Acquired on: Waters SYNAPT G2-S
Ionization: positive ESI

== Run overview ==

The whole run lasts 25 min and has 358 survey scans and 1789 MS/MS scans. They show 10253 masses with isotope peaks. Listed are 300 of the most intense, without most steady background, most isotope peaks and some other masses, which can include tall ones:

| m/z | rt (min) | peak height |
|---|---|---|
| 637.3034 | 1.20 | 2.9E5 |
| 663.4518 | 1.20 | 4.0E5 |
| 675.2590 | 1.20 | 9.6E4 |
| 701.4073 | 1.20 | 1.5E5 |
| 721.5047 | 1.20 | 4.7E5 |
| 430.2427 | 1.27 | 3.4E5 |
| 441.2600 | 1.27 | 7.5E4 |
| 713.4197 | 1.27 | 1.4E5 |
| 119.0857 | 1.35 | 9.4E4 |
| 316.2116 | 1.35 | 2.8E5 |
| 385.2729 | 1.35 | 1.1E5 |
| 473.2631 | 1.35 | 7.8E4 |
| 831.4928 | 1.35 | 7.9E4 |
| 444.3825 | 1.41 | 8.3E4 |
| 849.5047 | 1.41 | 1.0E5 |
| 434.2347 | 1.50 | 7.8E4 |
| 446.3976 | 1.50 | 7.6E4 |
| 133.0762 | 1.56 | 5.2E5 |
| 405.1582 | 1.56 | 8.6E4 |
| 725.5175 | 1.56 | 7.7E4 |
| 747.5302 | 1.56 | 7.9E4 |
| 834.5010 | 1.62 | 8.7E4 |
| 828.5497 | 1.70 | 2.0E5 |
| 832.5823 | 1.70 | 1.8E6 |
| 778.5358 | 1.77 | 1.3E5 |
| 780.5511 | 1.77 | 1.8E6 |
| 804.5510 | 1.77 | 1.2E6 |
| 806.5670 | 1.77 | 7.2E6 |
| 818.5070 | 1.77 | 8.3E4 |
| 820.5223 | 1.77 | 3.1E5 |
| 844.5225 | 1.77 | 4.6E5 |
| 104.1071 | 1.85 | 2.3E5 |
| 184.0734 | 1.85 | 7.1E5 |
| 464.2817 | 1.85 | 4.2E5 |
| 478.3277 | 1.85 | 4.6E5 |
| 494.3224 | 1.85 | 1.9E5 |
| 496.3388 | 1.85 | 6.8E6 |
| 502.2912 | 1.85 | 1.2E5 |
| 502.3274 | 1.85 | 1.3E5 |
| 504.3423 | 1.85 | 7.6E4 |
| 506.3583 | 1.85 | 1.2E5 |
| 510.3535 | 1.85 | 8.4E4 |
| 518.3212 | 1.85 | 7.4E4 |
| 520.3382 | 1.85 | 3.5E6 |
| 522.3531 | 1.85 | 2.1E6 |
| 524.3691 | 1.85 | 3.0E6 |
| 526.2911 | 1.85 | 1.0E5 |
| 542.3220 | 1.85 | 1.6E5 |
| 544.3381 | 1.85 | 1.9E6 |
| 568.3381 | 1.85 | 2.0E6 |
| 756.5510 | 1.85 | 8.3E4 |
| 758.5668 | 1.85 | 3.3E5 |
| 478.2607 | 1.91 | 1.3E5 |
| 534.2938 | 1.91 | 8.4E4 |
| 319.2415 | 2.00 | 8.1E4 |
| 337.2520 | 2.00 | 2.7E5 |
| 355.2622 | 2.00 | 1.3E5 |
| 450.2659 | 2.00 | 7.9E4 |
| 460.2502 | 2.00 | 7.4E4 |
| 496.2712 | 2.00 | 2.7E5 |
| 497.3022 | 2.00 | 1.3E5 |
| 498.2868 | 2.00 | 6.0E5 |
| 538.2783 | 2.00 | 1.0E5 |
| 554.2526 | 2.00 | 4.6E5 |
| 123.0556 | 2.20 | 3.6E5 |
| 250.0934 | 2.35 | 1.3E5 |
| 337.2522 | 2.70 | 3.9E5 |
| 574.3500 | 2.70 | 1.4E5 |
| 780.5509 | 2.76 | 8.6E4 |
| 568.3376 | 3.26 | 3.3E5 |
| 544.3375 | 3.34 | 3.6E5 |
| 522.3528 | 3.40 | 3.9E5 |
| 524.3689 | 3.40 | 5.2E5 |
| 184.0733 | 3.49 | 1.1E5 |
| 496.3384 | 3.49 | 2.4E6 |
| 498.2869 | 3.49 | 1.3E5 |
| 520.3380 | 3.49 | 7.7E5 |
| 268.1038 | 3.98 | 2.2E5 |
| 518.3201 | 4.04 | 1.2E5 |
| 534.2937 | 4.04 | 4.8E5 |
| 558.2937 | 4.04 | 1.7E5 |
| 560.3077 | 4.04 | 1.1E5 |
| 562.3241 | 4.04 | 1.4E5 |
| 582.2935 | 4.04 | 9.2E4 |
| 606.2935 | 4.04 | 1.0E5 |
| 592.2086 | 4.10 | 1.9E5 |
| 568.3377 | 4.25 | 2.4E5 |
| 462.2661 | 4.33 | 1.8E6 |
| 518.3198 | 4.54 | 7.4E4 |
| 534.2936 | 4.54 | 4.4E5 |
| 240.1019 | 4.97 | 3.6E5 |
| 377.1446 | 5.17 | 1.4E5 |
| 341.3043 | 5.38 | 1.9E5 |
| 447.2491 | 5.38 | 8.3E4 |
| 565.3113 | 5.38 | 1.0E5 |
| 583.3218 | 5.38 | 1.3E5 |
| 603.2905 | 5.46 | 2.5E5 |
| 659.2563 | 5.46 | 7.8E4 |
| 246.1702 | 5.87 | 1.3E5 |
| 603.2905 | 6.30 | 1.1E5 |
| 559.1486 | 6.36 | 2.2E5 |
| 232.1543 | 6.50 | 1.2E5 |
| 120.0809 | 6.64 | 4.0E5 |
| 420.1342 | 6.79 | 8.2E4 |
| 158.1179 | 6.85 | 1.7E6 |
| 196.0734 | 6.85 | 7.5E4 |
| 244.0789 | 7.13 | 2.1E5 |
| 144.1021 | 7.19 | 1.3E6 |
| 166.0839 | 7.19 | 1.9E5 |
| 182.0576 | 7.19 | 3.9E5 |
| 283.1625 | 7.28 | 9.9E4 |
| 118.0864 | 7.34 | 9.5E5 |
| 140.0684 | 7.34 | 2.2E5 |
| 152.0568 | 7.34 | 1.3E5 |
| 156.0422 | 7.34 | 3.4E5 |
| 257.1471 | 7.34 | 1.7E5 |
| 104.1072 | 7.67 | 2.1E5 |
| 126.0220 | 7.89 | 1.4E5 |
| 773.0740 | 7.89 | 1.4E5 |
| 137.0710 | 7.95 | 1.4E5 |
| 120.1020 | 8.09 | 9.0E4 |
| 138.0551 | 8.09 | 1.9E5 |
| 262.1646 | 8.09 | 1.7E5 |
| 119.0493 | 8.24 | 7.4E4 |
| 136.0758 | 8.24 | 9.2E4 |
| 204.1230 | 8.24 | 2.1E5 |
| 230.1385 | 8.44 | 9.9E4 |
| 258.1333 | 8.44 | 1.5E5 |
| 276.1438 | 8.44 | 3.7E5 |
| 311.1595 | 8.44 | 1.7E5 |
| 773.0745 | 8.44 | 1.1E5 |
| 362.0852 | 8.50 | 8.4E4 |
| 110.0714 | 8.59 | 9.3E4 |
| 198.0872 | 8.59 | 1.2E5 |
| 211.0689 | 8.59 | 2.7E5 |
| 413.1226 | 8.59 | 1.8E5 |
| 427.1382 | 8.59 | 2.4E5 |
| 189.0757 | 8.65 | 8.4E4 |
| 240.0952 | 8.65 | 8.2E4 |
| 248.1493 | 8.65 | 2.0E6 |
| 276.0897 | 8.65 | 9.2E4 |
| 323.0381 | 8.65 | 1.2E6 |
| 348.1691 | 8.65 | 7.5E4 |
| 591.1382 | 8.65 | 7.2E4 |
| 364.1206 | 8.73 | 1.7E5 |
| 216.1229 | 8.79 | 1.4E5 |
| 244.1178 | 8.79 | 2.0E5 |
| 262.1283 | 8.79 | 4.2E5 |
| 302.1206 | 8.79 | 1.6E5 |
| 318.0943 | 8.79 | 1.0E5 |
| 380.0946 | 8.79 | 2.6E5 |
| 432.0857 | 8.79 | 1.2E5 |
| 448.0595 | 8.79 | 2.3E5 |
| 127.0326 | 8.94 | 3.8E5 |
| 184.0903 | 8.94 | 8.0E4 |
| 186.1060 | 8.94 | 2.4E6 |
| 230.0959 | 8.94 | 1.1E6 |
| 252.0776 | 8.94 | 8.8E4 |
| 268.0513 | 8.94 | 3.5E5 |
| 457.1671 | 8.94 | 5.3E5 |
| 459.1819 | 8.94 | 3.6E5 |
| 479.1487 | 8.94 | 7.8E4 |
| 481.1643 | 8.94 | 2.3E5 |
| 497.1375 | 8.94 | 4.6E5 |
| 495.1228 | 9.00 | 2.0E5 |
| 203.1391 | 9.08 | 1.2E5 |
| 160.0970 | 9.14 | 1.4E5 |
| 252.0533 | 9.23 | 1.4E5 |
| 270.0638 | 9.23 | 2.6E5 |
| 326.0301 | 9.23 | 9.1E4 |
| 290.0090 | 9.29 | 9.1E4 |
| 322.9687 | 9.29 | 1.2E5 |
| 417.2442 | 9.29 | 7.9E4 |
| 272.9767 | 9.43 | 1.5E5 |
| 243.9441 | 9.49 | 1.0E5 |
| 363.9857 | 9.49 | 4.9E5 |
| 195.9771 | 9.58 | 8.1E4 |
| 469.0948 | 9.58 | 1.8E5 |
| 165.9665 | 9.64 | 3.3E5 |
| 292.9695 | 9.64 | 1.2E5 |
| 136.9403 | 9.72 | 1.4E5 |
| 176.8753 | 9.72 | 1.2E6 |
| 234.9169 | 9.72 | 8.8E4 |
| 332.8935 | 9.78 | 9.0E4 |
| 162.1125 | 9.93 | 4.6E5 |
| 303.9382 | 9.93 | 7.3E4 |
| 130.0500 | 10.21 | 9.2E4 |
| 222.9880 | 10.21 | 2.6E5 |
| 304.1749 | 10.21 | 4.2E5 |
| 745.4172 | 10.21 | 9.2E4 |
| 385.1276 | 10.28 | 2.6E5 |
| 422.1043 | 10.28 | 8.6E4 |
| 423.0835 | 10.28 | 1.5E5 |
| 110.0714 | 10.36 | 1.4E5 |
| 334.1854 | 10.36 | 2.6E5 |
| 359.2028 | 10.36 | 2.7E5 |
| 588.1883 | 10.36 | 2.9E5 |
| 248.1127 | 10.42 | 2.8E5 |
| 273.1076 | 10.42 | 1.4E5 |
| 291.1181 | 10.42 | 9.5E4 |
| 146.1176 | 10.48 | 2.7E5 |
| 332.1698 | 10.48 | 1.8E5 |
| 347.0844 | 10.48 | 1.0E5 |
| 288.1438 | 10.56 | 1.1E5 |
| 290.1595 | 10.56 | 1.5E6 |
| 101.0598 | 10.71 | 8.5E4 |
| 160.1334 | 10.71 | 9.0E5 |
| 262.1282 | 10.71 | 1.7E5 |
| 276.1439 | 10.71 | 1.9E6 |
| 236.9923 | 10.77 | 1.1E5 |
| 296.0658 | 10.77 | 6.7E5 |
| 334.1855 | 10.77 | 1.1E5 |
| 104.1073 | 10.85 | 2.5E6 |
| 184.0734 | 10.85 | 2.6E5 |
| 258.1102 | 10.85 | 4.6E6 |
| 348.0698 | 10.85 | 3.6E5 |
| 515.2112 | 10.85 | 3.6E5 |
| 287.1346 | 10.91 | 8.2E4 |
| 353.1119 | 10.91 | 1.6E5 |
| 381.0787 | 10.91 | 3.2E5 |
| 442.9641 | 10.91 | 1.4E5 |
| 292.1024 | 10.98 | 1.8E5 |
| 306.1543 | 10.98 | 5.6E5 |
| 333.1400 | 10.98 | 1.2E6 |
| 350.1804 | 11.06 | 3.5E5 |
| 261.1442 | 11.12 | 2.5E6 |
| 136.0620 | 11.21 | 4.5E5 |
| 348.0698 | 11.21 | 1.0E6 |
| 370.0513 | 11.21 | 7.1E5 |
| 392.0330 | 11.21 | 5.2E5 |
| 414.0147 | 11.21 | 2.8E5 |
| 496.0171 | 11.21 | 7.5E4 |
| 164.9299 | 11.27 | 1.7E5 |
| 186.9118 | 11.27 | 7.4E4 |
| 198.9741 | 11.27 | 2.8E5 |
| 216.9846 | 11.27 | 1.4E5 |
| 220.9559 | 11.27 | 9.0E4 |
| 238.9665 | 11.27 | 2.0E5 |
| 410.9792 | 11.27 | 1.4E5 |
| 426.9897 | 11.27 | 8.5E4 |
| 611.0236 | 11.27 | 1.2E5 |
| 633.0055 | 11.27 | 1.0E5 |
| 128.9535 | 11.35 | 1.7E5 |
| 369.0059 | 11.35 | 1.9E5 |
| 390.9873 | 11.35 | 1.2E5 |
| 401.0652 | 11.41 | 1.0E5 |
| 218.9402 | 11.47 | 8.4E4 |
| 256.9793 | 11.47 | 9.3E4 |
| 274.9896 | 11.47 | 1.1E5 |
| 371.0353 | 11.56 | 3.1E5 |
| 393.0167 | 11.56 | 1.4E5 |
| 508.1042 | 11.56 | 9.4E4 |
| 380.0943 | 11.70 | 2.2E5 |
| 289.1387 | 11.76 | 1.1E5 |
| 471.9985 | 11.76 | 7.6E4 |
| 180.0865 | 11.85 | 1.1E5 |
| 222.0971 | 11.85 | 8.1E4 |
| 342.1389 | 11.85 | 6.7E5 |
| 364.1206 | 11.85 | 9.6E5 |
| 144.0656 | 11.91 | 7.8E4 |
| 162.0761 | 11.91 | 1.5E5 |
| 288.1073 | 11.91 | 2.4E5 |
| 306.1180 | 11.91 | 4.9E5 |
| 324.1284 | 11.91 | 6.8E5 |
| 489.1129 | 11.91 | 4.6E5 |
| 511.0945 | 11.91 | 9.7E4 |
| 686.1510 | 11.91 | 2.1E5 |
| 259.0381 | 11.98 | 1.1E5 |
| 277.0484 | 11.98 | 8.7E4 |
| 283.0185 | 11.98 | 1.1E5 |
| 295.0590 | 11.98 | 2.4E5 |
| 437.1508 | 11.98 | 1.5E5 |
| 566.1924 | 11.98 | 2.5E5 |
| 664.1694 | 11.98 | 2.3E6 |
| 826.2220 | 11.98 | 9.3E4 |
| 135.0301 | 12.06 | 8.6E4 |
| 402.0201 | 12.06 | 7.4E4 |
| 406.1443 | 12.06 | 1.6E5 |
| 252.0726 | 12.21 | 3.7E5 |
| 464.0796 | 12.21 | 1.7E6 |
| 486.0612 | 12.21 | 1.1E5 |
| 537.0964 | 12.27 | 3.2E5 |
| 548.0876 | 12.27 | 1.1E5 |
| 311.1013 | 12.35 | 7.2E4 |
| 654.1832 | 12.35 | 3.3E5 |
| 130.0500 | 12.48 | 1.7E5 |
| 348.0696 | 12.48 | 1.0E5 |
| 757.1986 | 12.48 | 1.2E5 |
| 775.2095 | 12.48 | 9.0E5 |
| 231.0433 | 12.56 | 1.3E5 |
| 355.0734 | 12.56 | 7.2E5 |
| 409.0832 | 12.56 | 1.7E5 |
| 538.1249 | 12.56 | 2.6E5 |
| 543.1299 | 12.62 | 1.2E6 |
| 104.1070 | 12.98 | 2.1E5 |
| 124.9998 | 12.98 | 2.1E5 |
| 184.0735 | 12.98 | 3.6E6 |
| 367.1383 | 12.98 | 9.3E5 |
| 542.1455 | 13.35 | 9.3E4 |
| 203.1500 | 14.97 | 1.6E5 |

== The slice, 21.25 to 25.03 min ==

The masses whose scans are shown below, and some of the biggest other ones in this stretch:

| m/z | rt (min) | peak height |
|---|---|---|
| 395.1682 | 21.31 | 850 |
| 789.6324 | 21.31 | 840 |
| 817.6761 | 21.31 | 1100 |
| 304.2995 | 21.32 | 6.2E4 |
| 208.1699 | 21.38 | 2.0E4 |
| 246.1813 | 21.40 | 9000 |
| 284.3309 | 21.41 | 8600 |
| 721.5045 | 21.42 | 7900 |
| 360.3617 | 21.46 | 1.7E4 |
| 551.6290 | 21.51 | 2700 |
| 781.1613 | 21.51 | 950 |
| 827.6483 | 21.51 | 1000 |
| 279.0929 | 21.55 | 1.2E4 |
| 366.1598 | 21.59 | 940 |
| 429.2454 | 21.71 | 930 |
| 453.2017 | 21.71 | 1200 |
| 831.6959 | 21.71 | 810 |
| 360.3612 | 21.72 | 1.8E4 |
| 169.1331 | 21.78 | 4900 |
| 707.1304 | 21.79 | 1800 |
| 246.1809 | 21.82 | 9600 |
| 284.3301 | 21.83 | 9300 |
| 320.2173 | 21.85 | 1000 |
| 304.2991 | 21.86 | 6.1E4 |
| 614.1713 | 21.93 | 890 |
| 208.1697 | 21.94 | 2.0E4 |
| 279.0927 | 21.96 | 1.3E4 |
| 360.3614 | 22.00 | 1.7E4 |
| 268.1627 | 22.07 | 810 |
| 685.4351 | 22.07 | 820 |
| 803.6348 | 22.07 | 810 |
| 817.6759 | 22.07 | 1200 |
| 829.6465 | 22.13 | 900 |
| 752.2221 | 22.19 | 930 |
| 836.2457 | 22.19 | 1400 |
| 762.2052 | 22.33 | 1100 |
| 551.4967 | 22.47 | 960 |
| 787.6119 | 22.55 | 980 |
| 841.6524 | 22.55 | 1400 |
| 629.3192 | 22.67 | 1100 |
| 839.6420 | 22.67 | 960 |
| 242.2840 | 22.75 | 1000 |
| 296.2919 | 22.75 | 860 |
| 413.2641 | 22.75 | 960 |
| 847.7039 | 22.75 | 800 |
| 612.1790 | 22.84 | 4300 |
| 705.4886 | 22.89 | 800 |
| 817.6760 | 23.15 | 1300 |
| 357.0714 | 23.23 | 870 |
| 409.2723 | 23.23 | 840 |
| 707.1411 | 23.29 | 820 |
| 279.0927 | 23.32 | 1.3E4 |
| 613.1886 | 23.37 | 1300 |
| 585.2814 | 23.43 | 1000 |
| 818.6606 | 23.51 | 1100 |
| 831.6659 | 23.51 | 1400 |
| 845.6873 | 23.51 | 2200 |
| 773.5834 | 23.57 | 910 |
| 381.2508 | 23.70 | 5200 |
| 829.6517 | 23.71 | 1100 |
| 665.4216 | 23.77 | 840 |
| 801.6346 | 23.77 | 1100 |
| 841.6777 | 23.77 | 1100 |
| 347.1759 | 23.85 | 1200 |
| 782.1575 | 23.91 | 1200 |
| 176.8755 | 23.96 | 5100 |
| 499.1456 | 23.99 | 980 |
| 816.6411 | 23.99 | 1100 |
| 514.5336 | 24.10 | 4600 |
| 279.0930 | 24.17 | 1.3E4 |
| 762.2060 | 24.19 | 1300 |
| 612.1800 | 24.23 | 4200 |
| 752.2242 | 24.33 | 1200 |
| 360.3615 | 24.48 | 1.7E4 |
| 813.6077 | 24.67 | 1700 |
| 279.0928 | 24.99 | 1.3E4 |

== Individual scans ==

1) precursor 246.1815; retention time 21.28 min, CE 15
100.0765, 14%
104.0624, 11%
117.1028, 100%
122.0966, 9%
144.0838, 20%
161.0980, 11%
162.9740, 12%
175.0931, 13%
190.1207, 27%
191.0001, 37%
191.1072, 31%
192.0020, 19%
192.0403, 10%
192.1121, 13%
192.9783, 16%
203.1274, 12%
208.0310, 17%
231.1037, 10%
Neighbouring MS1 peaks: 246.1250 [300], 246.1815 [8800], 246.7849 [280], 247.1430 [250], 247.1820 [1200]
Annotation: Mass differences fit C4H8 to 190.1207. Low-mass fragments fit 122.0966 C8H12N+, 117.1028 C5H13N2O+, 100.0765 C5H10NO+. No formula scored well. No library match.

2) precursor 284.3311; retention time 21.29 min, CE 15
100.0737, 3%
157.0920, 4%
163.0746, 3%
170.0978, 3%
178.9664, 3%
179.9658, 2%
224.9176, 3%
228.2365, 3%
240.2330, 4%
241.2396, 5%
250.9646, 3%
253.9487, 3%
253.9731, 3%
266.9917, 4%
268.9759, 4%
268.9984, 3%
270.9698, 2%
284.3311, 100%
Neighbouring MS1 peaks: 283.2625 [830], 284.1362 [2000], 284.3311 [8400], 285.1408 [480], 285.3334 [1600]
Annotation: No formula scored well. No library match.

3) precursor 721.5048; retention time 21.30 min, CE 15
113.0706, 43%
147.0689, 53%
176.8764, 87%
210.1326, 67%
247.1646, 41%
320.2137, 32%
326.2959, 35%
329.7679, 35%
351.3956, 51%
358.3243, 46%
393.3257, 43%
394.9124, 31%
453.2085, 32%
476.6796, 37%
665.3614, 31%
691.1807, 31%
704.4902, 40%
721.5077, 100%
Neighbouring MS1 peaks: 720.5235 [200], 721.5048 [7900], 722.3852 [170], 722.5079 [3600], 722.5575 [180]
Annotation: Low-mass fragments fit 113.0706 C5H9N2O+. No formula scored well. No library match.

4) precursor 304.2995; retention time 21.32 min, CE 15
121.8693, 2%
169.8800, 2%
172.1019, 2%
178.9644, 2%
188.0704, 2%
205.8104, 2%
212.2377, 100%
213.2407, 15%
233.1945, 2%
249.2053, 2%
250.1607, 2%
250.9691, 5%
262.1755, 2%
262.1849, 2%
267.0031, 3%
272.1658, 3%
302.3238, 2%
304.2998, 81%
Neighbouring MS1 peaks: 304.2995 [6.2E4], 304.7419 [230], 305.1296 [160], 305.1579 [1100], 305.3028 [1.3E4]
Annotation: Benzododecinium, CCCCCCCCCCCC[N+](C)(C)Cc1ccccc1 or a close isomer (C21H38N, [M]+). Class: Benzene and substituted derivatives. This scan alone may not settle the call.
Assigned peaks: 212.2377 = C14H30N+ loss of C7H8 | 304.2998 = C21H38N+ (precursor)

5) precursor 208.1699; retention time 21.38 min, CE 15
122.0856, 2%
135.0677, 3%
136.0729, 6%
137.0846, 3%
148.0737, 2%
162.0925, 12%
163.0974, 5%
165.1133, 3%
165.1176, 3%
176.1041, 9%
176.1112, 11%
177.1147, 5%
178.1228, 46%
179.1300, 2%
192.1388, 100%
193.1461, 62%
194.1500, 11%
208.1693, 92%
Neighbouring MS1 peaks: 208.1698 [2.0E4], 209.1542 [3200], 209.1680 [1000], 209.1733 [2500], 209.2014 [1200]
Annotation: Tentative composition C13H22NO+.
Assigned peaks: 178.1228 = C11H16NO+ loss of C2H6 | 192.1388 = C12H18NO+ loss of CH4 | 193.1461 = C12H19NO+• | 208.1693 = C13H22NO+ (precursor)
Candidates for C13H21NO [M+H]+, with the chance of each: 0.13 CC(C)(C)c1ccc(O)c(C(C)(C)C)n1 (in silico) | 0.87 not listed

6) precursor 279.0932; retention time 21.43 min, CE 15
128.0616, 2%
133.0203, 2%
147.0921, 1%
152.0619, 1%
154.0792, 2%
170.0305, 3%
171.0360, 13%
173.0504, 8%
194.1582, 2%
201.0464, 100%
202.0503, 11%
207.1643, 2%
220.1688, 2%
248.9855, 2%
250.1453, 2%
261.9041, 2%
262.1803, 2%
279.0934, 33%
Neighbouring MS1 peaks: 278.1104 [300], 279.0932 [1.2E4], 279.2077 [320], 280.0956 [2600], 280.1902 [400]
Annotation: Tentatively Triphenylphosphine oxide, O=P(c1ccccc1)(c1ccccc1)c1ccccc1 (C18H15OP, [M+H]+). This scan alone may not settle the call.
Assigned peaks: 201.0464 = C12H10OP+ loss of C6H6 | 279.0934 = C18H16OP+ (precursor)
Candidates for C18H15OP [M+H]+, with the chance of each: 0.69 Triphenylphosphine oxide, O=P(c1ccccc1)(c1ccccc1)c1ccccc1 | 0.31 not listed

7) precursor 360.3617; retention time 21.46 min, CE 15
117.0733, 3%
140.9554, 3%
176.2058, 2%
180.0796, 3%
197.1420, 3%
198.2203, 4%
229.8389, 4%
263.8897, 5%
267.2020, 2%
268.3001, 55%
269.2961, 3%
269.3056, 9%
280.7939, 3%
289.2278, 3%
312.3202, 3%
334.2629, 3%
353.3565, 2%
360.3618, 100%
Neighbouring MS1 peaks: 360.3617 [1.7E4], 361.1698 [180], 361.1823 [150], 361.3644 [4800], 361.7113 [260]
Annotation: [M]+ of C25H46N; a weak lead is Cetalkonium, CCCCCCCCCCCCCCCC[N+](C)(C)Cc1ccccc1 or something close to it. Class: Benzene and substituted derivatives.
Assigned peaks: 268.3001 = C18H38N+ loss of C7H8 | 360.3618 = C25H46N+ (precursor)

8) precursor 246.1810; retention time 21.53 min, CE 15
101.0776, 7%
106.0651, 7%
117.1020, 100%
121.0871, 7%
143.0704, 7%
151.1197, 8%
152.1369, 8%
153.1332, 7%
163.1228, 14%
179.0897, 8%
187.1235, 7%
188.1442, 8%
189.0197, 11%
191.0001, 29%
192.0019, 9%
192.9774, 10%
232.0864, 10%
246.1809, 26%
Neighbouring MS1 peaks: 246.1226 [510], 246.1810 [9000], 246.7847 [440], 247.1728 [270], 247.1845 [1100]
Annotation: Low-mass fragments fit 143.0704 C7H11O3+, 117.1020 C5H13N2O+. No formula scored well. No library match.

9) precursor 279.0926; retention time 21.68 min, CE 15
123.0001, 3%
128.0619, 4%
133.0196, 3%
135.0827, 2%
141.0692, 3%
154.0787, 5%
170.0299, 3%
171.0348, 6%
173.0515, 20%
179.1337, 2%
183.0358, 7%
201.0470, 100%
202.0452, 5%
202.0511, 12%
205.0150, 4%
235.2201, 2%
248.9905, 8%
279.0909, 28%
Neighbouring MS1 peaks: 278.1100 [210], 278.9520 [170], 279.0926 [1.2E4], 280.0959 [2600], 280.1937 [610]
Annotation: Tentatively Triphenylphosphine oxide, O=P(c1ccccc1)(c1ccccc1)c1ccccc1 (C18H15OP, [M+H]+). Class: Benzene and substituted derivatives. This scan alone may not settle the call.
Assigned peaks: 201.0470 = C12H10OP+ loss of C6H6 | 279.0909 = C18H16OP+ (precursor)
Candidates for C18H15OP [M+H]+, with the chance of each: 0.54 Triphenylphosphine oxide, O=P(c1ccccc1)(c1ccccc1)c1ccccc1 | 0.46 not listed

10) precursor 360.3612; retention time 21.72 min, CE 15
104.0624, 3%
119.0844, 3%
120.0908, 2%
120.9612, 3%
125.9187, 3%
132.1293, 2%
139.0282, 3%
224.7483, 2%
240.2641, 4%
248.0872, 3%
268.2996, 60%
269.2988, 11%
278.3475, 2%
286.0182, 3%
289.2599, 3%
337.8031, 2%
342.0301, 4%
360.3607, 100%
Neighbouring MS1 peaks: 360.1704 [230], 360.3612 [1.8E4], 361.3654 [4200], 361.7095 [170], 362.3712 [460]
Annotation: [M]+ of C25H46N; a weak lead is Cetalkonium, CCCCCCCCCCCCCCCC[N+](C)(C)Cc1ccccc1 or something close to it. Class: Benzene and substituted derivatives.
Assigned peaks: 268.2996 = C18H38N+ loss of C7H8 | 360.3607 = C25H46N+ (precursor)

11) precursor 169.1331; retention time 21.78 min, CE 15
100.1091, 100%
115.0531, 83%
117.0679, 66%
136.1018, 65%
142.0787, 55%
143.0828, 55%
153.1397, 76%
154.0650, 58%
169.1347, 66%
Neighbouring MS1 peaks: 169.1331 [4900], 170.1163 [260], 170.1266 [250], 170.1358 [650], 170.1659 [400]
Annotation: Tentative composition C9H17N2O+. This scan alone may not settle the call. Much of the strong signal is not assigned to this ion.

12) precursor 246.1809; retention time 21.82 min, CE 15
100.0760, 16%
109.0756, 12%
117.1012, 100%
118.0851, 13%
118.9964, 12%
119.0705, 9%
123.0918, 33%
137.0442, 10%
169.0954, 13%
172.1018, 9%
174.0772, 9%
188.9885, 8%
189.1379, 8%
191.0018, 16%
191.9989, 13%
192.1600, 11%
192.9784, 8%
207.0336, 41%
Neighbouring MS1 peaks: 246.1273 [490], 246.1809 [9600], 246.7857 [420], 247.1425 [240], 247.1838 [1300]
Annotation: Low-mass fragments fit 119.0705 C5H11O3+, 100.0760 C5H10NO+. No formula scored well. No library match.

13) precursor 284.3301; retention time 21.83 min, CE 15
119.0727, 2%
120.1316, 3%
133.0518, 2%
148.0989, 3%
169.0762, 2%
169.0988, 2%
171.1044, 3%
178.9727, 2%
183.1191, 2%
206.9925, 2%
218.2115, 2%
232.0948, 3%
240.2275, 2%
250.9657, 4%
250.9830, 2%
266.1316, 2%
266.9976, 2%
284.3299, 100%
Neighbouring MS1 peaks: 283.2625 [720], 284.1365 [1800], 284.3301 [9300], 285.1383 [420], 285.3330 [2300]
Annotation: Tentative composition C19H42N+. This scan alone may not settle the call.

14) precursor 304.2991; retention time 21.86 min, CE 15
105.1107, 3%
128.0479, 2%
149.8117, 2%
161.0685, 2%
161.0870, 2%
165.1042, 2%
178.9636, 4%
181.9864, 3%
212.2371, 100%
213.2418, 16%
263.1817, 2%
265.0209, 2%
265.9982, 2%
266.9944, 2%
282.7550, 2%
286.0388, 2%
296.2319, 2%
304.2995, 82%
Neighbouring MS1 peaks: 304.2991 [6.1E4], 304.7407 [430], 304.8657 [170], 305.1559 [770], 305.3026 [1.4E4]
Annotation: [M]+ of C21H38N; a weak lead is Benzododecinium, CCCCCCCCCCCC[N+](C)(C)Cc1ccccc1 or something close to it. Class: Benzene and substituted derivatives.
Assigned peaks: 212.2371 = C14H30N+ loss of C7H8 | 304.2995 = C21H38N+ (precursor)

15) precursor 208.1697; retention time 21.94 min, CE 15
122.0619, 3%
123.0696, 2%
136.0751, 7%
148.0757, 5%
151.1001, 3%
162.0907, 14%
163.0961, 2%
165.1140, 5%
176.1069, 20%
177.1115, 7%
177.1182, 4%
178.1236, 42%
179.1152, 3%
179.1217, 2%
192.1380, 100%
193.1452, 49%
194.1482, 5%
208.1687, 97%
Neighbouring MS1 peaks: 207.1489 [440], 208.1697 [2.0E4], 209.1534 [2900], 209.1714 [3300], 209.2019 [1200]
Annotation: Tentative composition C13H22NO+.
Assigned peaks: 136.0751 = C8H10NO+ loss of C5H12 | 178.1236 = C11H16NO+ loss of C2H6 | 192.1380 = C12H18NO+ loss of CH4 | 193.1452 = C12H19NO+• | 208.1687 = C13H22NO+ (precursor)
Candidates for C13H21NO [M+H]+, with the chance of each: 0.13 CC(C)(C)c1ccc(O)c(C(C)(C)C)n1 (in silico) | 0.87 not listed

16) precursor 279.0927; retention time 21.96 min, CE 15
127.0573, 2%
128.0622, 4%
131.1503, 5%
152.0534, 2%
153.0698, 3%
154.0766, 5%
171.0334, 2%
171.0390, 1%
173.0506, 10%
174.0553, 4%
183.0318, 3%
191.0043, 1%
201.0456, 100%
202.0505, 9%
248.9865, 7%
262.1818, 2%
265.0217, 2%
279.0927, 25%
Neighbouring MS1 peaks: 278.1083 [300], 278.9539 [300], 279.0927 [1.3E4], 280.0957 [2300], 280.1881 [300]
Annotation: Tentatively Triphenylphosphine oxide, O=P(c1ccccc1)(c1ccccc1)c1ccccc1 (C18H15OP, [M+H]+). Class: Benzene and substituted derivatives. This scan alone may not settle the call.
Assigned peaks: 201.0456 = C12H10OP+ loss of C6H6 | 279.0927 = C18H16OP+ (precursor)
Candidates for C18H15OP [M+H]+, with the chance of each: 0.69 Triphenylphosphine oxide, O=P(c1ccccc1)(c1ccccc1)c1ccccc1 | 0.31 not listed

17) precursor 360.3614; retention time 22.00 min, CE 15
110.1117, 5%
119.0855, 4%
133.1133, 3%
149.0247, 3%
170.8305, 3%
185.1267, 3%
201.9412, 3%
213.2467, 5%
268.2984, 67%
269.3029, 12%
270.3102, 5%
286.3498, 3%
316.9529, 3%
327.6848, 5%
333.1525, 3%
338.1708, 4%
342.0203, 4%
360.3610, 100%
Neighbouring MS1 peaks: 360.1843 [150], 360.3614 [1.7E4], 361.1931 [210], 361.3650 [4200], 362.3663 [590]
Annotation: Composition C25H46N+; not identified further. This scan alone may not settle the call.

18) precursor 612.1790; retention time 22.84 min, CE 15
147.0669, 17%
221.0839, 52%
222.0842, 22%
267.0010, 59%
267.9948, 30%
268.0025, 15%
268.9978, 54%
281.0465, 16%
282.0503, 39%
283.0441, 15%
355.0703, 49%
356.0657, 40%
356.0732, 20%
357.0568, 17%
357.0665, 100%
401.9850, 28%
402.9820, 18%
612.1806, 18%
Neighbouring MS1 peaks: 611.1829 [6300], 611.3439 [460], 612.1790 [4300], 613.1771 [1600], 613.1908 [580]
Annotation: Likely siloxane background ion. This scan alone may not settle the call.

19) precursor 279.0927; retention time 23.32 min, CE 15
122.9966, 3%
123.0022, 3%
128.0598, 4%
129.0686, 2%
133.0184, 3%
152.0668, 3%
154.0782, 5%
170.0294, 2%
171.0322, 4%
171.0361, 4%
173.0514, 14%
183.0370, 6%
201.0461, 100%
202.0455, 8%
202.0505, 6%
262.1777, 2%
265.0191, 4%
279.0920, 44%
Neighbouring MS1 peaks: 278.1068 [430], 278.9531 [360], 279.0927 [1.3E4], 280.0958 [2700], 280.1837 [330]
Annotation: Tentatively Triphenylphosphine oxide, O=P(c1ccccc1)(c1ccccc1)c1ccccc1 (C18H15OP, [M+H]+). This scan alone may not settle the call.
Assigned peaks: 201.0461 = C12H10OP+ loss of C6H6 | 279.0920 = C18H16OP+ (precursor)
Candidates for C18H15OP [M+H]+, with the chance of each: 0.69 Triphenylphosphine oxide, O=P(c1ccccc1)(c1ccccc1)c1ccccc1 | 0.31 not listed

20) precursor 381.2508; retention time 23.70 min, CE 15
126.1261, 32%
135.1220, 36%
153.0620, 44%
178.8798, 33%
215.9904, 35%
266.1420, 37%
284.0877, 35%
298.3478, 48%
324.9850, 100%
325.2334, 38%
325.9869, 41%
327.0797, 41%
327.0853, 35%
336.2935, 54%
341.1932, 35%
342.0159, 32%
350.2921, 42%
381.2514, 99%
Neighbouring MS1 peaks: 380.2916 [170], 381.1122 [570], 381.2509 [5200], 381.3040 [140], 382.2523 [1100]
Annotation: No formula scored well. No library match.

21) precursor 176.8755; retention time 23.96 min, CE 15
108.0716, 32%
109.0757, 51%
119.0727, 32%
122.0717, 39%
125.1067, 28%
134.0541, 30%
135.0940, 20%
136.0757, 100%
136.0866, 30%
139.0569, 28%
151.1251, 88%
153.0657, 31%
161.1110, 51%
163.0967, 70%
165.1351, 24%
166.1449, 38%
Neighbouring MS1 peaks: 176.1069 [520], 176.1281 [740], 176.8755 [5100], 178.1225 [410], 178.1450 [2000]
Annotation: No formula scored well. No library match.

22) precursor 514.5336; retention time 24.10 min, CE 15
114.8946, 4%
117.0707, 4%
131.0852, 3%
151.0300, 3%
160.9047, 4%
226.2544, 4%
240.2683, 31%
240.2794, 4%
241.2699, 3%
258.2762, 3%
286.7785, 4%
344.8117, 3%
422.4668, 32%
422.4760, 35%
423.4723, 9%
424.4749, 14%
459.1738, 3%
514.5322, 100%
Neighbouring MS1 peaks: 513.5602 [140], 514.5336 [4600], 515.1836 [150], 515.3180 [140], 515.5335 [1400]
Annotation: Tentative composition C36H68N+.

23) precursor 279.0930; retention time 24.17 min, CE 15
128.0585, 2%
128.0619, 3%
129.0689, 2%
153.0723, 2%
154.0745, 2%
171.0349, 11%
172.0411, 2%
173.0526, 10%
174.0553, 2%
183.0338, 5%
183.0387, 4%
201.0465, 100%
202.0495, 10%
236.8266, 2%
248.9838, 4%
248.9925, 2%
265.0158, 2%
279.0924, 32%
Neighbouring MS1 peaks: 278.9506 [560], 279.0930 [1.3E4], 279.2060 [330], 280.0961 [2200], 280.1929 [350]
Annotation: Tentatively Triphenylphosphine oxide, O=P(c1ccccc1)(c1ccccc1)c1ccccc1 (C18H15OP, [M+H]+). Class: Benzene and substituted derivatives. This scan alone may not settle the call.
Assigned peaks: 201.0465 = C12H10OP+ loss of C6H6 | 279.0924 = C18H16OP+ (precursor)
Candidates for C18H15OP [M+H]+, with the chance of each: 0.70 Triphenylphosphine oxide, O=P(c1ccccc1)(c1ccccc1)c1ccccc1 | 0.30 not listed

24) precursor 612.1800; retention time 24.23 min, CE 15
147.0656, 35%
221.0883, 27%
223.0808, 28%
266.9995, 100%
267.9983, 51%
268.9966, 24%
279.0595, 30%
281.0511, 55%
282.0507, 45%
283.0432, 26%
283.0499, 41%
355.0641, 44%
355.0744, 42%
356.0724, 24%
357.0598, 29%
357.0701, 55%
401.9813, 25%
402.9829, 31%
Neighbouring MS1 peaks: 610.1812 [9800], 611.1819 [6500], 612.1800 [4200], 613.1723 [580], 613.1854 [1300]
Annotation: Likely siloxane background ion. This scan alone may not settle the call.

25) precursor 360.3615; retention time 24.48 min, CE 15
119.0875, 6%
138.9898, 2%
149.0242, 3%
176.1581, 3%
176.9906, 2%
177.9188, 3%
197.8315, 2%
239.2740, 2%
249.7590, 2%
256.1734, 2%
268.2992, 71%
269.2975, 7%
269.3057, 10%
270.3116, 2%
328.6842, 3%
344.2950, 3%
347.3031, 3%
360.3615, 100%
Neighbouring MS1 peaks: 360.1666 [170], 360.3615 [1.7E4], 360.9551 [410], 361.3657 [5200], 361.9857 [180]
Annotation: [M]+ of C25H46N; a weak lead is Cetalkonium, CCCCCCCCCCCCCCCC[N+](C)(C)Cc1ccccc1 or something close to it. Class: Benzene and substituted derivatives.
Assigned peaks: 268.2992 = C18H38N+ loss of C7H8 | 360.3615 = C25H46N+ (precursor)

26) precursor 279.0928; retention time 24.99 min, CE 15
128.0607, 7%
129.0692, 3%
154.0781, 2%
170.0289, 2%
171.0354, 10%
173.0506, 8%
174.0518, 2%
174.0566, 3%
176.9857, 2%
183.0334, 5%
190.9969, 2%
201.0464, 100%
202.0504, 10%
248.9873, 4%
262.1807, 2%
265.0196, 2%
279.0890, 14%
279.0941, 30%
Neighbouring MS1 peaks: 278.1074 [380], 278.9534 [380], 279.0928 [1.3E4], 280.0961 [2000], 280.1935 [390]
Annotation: Tentatively Triphenylphosphine oxide, O=P(c1ccccc1)(c1ccccc1)c1ccccc1 (C18H15OP, [M+H]+). Class: Benzene and substituted derivatives. This scan alone may not settle the call.
Assigned peaks: 201.0464 = C12H10OP+ loss of C6H6 | 279.0941 = C18H16OP+ (precursor)
Candidates for C18H15OP [M+H]+, with the chance of each: 0.69 Triphenylphosphine oxide, O=P(c1ccccc1)(c1ccccc1)c1ccccc1 | 0.31 not listed

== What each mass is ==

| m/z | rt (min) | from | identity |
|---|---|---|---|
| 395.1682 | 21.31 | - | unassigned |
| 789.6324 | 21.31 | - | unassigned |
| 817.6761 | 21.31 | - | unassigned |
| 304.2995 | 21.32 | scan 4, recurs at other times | likely Benzododecinium or an isomer, C21H38N [M]+, usually a lab contaminant (perhaps background, or a peak's tail) |
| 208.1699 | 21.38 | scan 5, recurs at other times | tentatively C13H22NO+ (perhaps background, or a peak's tail) |
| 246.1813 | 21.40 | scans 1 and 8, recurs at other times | unassigned (perhaps background, or a peak's tail) |
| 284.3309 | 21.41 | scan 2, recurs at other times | unassigned (perhaps background, or a peak's tail) |
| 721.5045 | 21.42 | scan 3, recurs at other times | unassigned (perhaps background, or a peak's tail) |
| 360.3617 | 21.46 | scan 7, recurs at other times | tentatively Cetalkonium or an isomer, C25H46N [M]+, usually a lab contaminant (perhaps background, or a peak's tail) |
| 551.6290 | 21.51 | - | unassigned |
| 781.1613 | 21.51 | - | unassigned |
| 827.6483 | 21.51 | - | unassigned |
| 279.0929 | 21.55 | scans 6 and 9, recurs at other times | tentatively Triphenylphosphine oxide, C18H15OP [M+H]+, usually a lab contaminant (perhaps background, or a peak's tail) |
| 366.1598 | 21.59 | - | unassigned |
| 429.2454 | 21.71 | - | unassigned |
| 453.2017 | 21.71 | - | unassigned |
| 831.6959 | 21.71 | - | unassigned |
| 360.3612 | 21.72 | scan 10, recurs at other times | tentatively Cetalkonium or an isomer, C25H46N [M]+, usually a lab contaminant (perhaps background, or a peak's tail) |
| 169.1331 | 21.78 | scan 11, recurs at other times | tentatively C9H17N2O+ (the spectrum may be mixed) (perhaps background, or a peak's tail) |
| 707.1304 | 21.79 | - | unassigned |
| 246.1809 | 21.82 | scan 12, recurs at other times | unassigned (perhaps background, or a peak's tail) |
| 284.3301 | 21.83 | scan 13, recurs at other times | tentatively C19H42N+ (perhaps background, or a peak's tail) |
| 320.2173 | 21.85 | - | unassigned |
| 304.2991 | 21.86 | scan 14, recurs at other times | tentatively Benzododecinium or an isomer, C21H38N [M]+, usually a lab contaminant (perhaps background, or a peak's tail) |
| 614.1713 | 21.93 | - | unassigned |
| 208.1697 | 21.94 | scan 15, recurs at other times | tentatively C13H22NO+ (perhaps background, or a peak's tail) |
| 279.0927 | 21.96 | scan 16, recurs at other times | tentatively Triphenylphosphine oxide, C18H15OP [M+H]+, usually a lab contaminant (perhaps background, or a peak's tail) |
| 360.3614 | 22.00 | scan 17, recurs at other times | probably C25H46N+ (perhaps background, or a peak's tail) |
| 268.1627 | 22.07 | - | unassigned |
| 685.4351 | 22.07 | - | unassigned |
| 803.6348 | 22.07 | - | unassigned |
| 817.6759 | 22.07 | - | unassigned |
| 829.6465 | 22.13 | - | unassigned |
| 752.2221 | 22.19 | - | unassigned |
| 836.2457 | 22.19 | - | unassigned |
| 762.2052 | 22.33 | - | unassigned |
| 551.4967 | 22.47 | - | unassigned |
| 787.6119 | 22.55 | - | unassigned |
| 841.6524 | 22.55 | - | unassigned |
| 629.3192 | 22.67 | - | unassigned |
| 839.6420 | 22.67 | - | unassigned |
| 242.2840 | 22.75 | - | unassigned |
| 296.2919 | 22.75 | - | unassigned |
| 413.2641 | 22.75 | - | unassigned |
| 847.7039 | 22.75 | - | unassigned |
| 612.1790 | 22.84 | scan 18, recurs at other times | probably a siloxane background ion (perhaps background, or a peak's tail) |
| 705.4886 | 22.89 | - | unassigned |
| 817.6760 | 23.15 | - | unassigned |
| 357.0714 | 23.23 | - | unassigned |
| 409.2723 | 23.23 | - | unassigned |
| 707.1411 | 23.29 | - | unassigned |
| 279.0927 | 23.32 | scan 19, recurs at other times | tentatively Triphenylphosphine oxide, C18H15OP [M+H]+, usually a lab contaminant (perhaps background, or a peak's tail) |
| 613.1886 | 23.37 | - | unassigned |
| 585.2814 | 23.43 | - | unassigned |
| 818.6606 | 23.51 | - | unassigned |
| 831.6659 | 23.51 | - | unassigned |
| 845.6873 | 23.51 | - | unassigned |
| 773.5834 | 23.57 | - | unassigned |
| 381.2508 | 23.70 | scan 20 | unassigned |
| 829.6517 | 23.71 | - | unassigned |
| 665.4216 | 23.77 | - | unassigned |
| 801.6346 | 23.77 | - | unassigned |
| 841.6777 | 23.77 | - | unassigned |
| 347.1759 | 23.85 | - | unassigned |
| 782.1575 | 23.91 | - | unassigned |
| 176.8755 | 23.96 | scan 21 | unassigned |
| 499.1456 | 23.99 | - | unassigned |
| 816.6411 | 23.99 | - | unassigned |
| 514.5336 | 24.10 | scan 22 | tentatively C36H68N+ |
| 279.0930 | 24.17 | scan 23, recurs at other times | tentatively Triphenylphosphine oxide, C18H15OP [M+H]+, usually a lab contaminant (perhaps background, or a peak's tail) |
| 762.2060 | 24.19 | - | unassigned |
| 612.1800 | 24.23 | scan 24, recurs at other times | probably a siloxane background ion (perhaps background, or a peak's tail) |
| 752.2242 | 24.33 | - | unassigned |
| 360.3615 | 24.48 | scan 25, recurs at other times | tentatively Cetalkonium or an isomer, C25H46N [M]+, usually a lab contaminant (perhaps background, or a peak's tail) |
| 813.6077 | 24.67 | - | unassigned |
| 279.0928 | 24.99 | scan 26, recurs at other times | tentatively Triphenylphosphine oxide, C18H15OP [M+H]+, usually a lab contaminant (perhaps background, or a peak's tail) |